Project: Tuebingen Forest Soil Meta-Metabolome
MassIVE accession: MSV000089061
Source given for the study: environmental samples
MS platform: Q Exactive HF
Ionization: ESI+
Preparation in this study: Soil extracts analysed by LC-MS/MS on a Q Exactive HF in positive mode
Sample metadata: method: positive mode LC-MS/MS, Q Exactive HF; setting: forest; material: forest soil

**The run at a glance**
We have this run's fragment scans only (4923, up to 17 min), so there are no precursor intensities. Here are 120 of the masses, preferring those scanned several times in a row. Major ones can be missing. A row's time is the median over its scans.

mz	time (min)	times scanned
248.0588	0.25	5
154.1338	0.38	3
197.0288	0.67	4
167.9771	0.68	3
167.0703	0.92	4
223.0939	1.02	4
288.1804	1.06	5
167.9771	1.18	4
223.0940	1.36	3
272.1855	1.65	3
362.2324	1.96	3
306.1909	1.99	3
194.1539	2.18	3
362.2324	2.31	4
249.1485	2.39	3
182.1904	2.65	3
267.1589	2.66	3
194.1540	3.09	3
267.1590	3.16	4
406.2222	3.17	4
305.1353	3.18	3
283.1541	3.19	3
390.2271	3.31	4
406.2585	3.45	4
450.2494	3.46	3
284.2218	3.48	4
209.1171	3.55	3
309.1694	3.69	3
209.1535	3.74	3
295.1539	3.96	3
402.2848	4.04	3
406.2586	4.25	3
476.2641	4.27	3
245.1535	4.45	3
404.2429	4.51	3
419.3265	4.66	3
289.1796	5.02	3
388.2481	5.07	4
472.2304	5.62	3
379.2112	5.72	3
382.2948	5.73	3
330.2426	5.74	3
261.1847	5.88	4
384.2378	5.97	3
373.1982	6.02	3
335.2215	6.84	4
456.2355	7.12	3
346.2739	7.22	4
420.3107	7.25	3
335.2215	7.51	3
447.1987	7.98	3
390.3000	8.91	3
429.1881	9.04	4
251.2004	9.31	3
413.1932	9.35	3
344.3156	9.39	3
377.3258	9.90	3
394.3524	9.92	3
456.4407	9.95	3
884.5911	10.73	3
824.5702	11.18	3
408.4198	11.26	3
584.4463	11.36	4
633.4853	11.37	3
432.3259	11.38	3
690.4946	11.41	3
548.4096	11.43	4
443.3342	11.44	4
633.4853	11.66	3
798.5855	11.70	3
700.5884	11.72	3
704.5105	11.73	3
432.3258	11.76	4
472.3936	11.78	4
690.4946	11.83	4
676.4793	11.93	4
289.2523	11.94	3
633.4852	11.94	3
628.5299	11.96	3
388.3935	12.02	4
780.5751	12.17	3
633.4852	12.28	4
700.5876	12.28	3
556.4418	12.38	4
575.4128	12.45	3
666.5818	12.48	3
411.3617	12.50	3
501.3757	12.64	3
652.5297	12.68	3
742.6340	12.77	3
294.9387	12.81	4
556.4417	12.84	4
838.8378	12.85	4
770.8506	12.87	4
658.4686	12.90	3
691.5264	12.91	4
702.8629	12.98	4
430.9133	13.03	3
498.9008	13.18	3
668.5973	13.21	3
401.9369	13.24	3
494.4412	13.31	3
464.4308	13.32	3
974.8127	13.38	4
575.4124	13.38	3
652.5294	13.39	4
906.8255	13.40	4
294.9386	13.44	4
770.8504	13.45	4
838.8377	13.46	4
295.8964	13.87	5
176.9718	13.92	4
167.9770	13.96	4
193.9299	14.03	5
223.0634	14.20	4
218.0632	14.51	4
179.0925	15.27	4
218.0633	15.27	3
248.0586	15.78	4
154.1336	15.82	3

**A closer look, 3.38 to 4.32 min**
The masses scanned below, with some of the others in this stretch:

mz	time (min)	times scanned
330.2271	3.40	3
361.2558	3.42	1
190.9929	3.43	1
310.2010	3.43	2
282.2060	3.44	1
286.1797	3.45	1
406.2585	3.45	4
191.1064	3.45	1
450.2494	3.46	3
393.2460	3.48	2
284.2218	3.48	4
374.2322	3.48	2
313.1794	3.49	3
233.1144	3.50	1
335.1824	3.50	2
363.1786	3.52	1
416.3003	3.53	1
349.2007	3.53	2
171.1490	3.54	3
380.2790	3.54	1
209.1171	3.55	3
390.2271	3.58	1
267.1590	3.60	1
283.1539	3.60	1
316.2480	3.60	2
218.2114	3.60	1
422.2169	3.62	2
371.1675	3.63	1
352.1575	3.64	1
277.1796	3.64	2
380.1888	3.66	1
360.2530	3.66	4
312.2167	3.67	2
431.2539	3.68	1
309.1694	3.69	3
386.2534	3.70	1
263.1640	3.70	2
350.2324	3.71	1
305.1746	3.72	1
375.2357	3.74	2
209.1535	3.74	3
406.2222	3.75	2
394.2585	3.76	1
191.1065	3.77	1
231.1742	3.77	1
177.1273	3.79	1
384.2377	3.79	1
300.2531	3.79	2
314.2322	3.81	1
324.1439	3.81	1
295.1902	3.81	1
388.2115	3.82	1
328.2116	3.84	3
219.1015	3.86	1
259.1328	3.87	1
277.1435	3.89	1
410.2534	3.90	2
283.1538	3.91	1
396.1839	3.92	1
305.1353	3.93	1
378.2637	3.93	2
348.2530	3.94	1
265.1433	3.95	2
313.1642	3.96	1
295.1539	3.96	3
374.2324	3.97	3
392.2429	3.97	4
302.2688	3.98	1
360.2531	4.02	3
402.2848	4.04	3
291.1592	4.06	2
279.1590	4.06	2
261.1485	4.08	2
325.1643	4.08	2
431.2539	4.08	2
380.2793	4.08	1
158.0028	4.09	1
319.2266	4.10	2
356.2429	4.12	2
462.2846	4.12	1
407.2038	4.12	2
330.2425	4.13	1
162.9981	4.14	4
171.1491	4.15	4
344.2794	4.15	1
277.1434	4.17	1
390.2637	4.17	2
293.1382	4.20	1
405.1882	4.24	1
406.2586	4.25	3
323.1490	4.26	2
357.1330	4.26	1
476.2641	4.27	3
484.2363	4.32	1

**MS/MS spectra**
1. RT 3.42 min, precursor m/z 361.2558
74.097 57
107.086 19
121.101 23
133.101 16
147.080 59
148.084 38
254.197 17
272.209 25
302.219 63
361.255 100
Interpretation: Tentative composition C22H34NO3+. The selected precursor is its M+1 isotope peak.

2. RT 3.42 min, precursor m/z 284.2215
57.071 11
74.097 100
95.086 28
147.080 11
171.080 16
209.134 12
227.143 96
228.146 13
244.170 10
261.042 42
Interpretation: Tentative composition C16H30NO3+. Much of the strong signal is not assigned to this ion.

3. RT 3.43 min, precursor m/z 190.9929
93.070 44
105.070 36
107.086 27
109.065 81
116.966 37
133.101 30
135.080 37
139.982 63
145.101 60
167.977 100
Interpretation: Reads as inorganic or metal-containing ion. A better scan would help confirm this.

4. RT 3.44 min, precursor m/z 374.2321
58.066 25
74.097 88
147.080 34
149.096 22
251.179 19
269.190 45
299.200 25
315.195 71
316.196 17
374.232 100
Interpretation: Ion formula C22H32NO4+; adduct and structure open.

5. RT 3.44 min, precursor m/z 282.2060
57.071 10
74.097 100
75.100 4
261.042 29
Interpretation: Ion formula C16H28NO3+; adduct and structure open.

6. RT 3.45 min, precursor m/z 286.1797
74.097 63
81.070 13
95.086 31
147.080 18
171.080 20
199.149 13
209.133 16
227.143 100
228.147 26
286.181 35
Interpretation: C18H24NO2+; most likely C18H23NO2 as [M+H]+. No structure assigned.

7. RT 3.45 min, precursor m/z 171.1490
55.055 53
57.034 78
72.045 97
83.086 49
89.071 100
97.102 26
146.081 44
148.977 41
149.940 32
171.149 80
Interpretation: C9H19N2O+; most likely C9H18N2O as [M+H]+. No structure assigned.

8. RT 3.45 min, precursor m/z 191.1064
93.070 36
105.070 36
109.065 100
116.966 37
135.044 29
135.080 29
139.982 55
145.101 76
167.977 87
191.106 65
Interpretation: Tentative composition C12H15O2+.

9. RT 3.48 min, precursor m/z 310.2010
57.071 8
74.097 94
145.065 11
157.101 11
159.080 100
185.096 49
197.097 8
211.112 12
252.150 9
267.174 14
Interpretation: Ion formula C17H28NO4+; adduct and structure open.

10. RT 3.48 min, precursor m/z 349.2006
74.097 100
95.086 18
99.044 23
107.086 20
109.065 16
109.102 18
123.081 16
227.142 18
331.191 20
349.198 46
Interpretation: C20H29O5+; most likely C20H28O5 as [M+H]+. No structure assigned.
Ranked candidates for C20H28O5 [M+H]+: CC(C)C12C=C3C(O)CC4C5(C)CCC(OC5=O)C4(C)C3(CC1)OO2 (0.06); Gibberellin A53, C=C1CC23CC1(O)CCC2C1(C)CCCC(C)(C(=O)O)C1C3C(=O)O (0.06); Tricholomalide A, C=C1COC2C3C(=O)CC(C(C)C)C3(C)CC3OC(=O)CC3(C)C12O (0.05); none of these (0.83)

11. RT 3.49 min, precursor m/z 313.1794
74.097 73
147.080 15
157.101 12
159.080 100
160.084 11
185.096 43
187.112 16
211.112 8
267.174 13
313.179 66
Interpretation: Ion formula C20H25O3+; adduct and structure open. May be an in-source fragment.

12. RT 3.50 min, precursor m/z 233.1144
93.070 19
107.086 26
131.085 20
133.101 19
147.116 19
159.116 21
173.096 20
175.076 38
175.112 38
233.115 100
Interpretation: C12H18NaO3+; most likely C12H18O3 as [M+Na]+. No structure assigned. Another ion of the same compound would help confirm this.

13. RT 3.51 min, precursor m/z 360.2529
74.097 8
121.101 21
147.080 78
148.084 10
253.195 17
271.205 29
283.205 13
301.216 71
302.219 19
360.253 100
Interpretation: Ion formula C22H34NO3+; adduct and structure open. Likely class: Prenol lipids.

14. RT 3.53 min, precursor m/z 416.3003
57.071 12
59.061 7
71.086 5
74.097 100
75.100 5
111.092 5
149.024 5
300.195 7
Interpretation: Ion formula C22H42NO6+; adduct and structure open.

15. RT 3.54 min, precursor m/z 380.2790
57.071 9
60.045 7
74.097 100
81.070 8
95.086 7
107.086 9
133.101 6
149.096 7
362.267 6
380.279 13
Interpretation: Ion formula C22H38NO4+; adduct and structure open.

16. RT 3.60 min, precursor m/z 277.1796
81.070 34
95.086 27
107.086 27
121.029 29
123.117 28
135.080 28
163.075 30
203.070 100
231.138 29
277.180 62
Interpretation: C17H25O3+; most likely C17H24O3 as [M+H]+. No structure assigned.

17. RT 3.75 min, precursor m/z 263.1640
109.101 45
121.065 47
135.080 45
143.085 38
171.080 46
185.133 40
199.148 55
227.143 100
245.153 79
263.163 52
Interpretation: Ion formula C16H23O3+; adduct and structure open.
Ranked candidates for C16H24O4 [M+H-H2O]+: CC1CCCC=CC2CC(O)CC2C(O)C=CC(=O)O1 (0.24); none of these (0.76)

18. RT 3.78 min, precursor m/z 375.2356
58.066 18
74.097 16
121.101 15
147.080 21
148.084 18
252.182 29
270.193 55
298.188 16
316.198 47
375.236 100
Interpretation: Tentative composition C22H32NO4+. The selected precursor is its M+1 isotope peak.

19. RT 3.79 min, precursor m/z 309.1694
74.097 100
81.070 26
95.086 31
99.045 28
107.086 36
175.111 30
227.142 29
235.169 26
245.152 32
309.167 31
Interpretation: C17H25O5+; most likely C17H24O5 as [M+H]+. No structure assigned.

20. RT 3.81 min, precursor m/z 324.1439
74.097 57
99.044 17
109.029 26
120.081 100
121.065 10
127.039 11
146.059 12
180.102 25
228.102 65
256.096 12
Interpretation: C16H22NO6+; most likely C16H21NO6 as [M+H]+. No structure assigned. Likely class: Carboxylic acids and derivatives.
Ranked candidates for C16H21NO6 [M+H]+: COC(=O)C(Cc1ccccc1)NC(=O)CC(C)(O)CC(=O)O (in silico) (0.19); none of these (0.81)

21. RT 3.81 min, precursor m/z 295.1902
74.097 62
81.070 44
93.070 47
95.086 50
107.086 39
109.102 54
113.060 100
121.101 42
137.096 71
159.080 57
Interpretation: C17H27O4+; most likely C17H26O4 as [M+H]+. No structure assigned.

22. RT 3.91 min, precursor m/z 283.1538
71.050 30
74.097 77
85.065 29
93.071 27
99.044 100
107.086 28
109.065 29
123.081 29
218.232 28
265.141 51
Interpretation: C15H23O5+; most likely C15H22O5 as [M+H]+. No structure assigned.
Ranked candidates for C15H22O5 [M+H]+: artemisinin, CC1CCC2C(C)C(=O)OC3OC4(C)CCC1C32OO4 (0.24); none of these (0.76)

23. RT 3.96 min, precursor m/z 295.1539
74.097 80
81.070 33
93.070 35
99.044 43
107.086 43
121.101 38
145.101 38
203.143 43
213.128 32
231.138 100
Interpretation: C16H23O5+; most likely C16H22O5 as [M+H]+. No structure assigned.

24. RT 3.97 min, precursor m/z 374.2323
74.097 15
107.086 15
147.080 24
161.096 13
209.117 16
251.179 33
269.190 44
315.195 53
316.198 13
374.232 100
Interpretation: Ion formula C22H32NO4+; adduct and structure open.

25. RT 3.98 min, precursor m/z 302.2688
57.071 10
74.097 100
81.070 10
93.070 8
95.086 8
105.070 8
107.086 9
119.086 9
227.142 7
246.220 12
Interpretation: Ion formula C17H36NO3+; adduct and structure open.

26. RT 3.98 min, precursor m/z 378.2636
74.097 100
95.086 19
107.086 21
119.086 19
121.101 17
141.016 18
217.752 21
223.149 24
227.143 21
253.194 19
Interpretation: Ion formula C22H36NO4+; adduct and structure open.

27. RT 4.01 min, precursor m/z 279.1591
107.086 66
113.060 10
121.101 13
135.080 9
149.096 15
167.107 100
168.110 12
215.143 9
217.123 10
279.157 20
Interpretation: C16H23O4+; most likely C16H22O4 as [M+H]+. No structure assigned.

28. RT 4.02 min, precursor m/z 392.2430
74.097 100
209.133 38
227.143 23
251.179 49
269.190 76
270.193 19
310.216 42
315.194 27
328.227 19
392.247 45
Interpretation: Ion formula C22H34NO5+; adduct and structure open.

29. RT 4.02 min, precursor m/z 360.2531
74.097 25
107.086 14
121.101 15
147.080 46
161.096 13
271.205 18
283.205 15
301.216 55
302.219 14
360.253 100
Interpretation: Ion formula C22H34NO3+; adduct and structure open.

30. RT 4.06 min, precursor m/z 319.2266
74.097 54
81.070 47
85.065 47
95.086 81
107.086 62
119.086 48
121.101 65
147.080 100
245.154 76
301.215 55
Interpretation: Ion formula C20H31O3+; adduct and structure open.

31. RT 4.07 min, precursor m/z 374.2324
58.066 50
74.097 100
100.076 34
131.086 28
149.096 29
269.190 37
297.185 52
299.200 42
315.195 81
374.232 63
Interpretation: Ion formula C22H32NO4+; adduct and structure open.

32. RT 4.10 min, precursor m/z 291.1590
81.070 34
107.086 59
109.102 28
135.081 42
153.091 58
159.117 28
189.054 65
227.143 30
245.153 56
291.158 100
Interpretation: Ion formula C17H23O4+; adduct and structure open.

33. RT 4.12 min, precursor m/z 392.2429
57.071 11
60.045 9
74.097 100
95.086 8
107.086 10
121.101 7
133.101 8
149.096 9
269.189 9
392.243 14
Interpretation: Ion formula C22H34NO5+; adduct and structure open.

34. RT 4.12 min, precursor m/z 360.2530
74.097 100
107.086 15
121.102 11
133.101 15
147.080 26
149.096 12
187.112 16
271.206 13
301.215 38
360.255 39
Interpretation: Ion formula C22H34NO3+; adduct and structure open. Likely class: Prenol lipids.

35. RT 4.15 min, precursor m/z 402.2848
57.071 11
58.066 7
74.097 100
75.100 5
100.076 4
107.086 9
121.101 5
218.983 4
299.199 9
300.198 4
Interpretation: Tentative composition C21H40NO6+. Another ion of the same compound would help confirm this.

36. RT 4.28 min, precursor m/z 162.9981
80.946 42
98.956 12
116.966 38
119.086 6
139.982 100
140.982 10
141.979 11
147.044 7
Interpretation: Reads as inorganic or metal-containing ion.

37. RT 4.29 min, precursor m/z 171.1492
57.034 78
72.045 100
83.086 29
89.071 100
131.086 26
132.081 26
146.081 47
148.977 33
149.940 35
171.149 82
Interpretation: C9H19N2O+; most likely C9H18N2O as [M+H]+. No structure assigned.

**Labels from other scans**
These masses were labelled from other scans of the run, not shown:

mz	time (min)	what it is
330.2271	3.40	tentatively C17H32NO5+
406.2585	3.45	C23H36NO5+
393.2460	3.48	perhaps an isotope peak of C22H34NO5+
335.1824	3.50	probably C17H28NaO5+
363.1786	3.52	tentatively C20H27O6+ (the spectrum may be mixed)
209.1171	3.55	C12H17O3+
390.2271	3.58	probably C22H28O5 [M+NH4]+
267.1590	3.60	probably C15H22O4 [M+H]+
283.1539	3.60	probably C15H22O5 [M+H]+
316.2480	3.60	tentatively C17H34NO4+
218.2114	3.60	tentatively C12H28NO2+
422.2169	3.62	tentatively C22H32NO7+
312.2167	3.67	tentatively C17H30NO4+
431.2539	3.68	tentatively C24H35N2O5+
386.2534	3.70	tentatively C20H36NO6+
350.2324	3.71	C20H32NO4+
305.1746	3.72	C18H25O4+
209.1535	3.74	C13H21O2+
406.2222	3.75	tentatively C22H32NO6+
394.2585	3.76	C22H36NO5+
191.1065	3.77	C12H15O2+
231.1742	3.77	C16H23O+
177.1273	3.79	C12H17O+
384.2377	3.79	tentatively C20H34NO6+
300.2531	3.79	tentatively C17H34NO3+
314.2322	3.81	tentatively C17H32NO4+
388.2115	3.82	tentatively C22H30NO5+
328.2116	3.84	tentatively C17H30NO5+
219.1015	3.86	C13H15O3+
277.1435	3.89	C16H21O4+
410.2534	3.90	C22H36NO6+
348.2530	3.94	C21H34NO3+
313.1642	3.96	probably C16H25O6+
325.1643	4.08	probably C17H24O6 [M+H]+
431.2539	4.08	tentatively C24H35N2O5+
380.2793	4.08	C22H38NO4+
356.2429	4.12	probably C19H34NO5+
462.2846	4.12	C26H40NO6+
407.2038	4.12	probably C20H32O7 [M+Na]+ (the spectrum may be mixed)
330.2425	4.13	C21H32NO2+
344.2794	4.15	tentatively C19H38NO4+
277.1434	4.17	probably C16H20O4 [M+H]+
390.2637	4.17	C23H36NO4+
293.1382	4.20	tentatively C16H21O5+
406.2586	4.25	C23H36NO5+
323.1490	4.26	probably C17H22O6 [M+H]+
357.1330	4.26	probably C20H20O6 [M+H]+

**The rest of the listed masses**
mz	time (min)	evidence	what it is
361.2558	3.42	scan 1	perhaps an isotope peak of C22H34NO3+
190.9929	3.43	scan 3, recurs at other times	probably an inorganic or metal-containing ion (perhaps background, or a peak's tail)
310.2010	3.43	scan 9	C17H28NO4+
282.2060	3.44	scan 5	C16H28NO3+
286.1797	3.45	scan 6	probably C18H23NO2 [M+H]+
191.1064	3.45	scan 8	tentatively C12H15O2+
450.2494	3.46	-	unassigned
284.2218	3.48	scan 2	tentatively C16H30NO3+ (the spectrum may be mixed)
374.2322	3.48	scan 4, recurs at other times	C22H32NO4+ (perhaps background, or a peak's tail)
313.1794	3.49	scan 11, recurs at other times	C20H25O3+ (perhaps background, or a peak's tail)
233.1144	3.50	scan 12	probably C12H18O3 [M+Na]+
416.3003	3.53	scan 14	C22H42NO6+
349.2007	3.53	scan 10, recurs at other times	probably C20H28O5 [M+H]+ (perhaps background, or a peak's tail)
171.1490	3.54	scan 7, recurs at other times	probably C9H18N2O [M+H]+ (perhaps background, or a peak's tail)
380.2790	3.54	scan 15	C22H38NO4+
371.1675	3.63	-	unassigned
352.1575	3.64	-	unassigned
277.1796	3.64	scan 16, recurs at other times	probably C17H24O3 [M+H]+ (perhaps background, or a peak's tail)
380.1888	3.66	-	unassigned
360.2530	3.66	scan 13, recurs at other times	C22H34NO3+ (perhaps background, or a peak's tail)
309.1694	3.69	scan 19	probably C17H24O5 [M+H]+
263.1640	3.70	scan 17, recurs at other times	C16H23O3+ (perhaps background, or a peak's tail)
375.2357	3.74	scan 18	perhaps an isotope peak of C22H32NO4+
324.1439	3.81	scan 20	probably C16H21NO6 [M+H]+
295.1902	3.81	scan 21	probably C17H26O4 [M+H]+
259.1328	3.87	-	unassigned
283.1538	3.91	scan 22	probably C15H22O5 [M+H]+
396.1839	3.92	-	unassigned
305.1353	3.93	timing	probably [M+Na]+ of the molecule that gives 283.1538 (C15H22O5)
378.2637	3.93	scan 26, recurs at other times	C22H36NO4+ (perhaps background, or a peak's tail)
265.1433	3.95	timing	probably [M+H-H2O]+ of the molecule that gives 283.1538 (C15H22O5)
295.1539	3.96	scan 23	probably C16H22O5 [M+H]+
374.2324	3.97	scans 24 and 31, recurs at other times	C22H32NO4+ (perhaps background, or a peak's tail)
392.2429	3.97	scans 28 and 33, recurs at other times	C22H34NO5+ (perhaps background, or a peak's tail)
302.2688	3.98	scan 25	C17H36NO3+
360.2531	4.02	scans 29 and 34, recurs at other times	C22H34NO3+ (perhaps background, or a peak's tail)
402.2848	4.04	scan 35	tentatively C21H40NO6+
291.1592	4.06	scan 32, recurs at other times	C17H23O4+ (perhaps background, or a peak's tail)
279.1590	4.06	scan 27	probably C16H22O4 [M+H]+
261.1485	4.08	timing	probably [M+H-H2O]+ of the molecule that gives 279.1590 (C16H22O4)
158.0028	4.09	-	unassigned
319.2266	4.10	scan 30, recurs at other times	C20H31O3+ (perhaps background, or a peak's tail)
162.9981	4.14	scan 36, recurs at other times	probably an inorganic or metal-containing ion (perhaps background, or a peak's tail)
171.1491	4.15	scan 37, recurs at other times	probably C9H18N2O [M+H]+ (perhaps background, or a peak's tail)
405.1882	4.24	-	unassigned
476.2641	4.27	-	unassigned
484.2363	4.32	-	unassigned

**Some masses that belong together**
- At 3.91 min, 3 masses probably come from one molecule, C15H22O5: 283.1538 [M+H]+, 305.1353 [M+Na]+ and 265.1433 [M+H-H2O]+.
- At 4.06 min, 2 masses probably come from one molecule, C16H22O4: 279.1590 [M+H]+ and 261.1485 [M+H-H2O]+.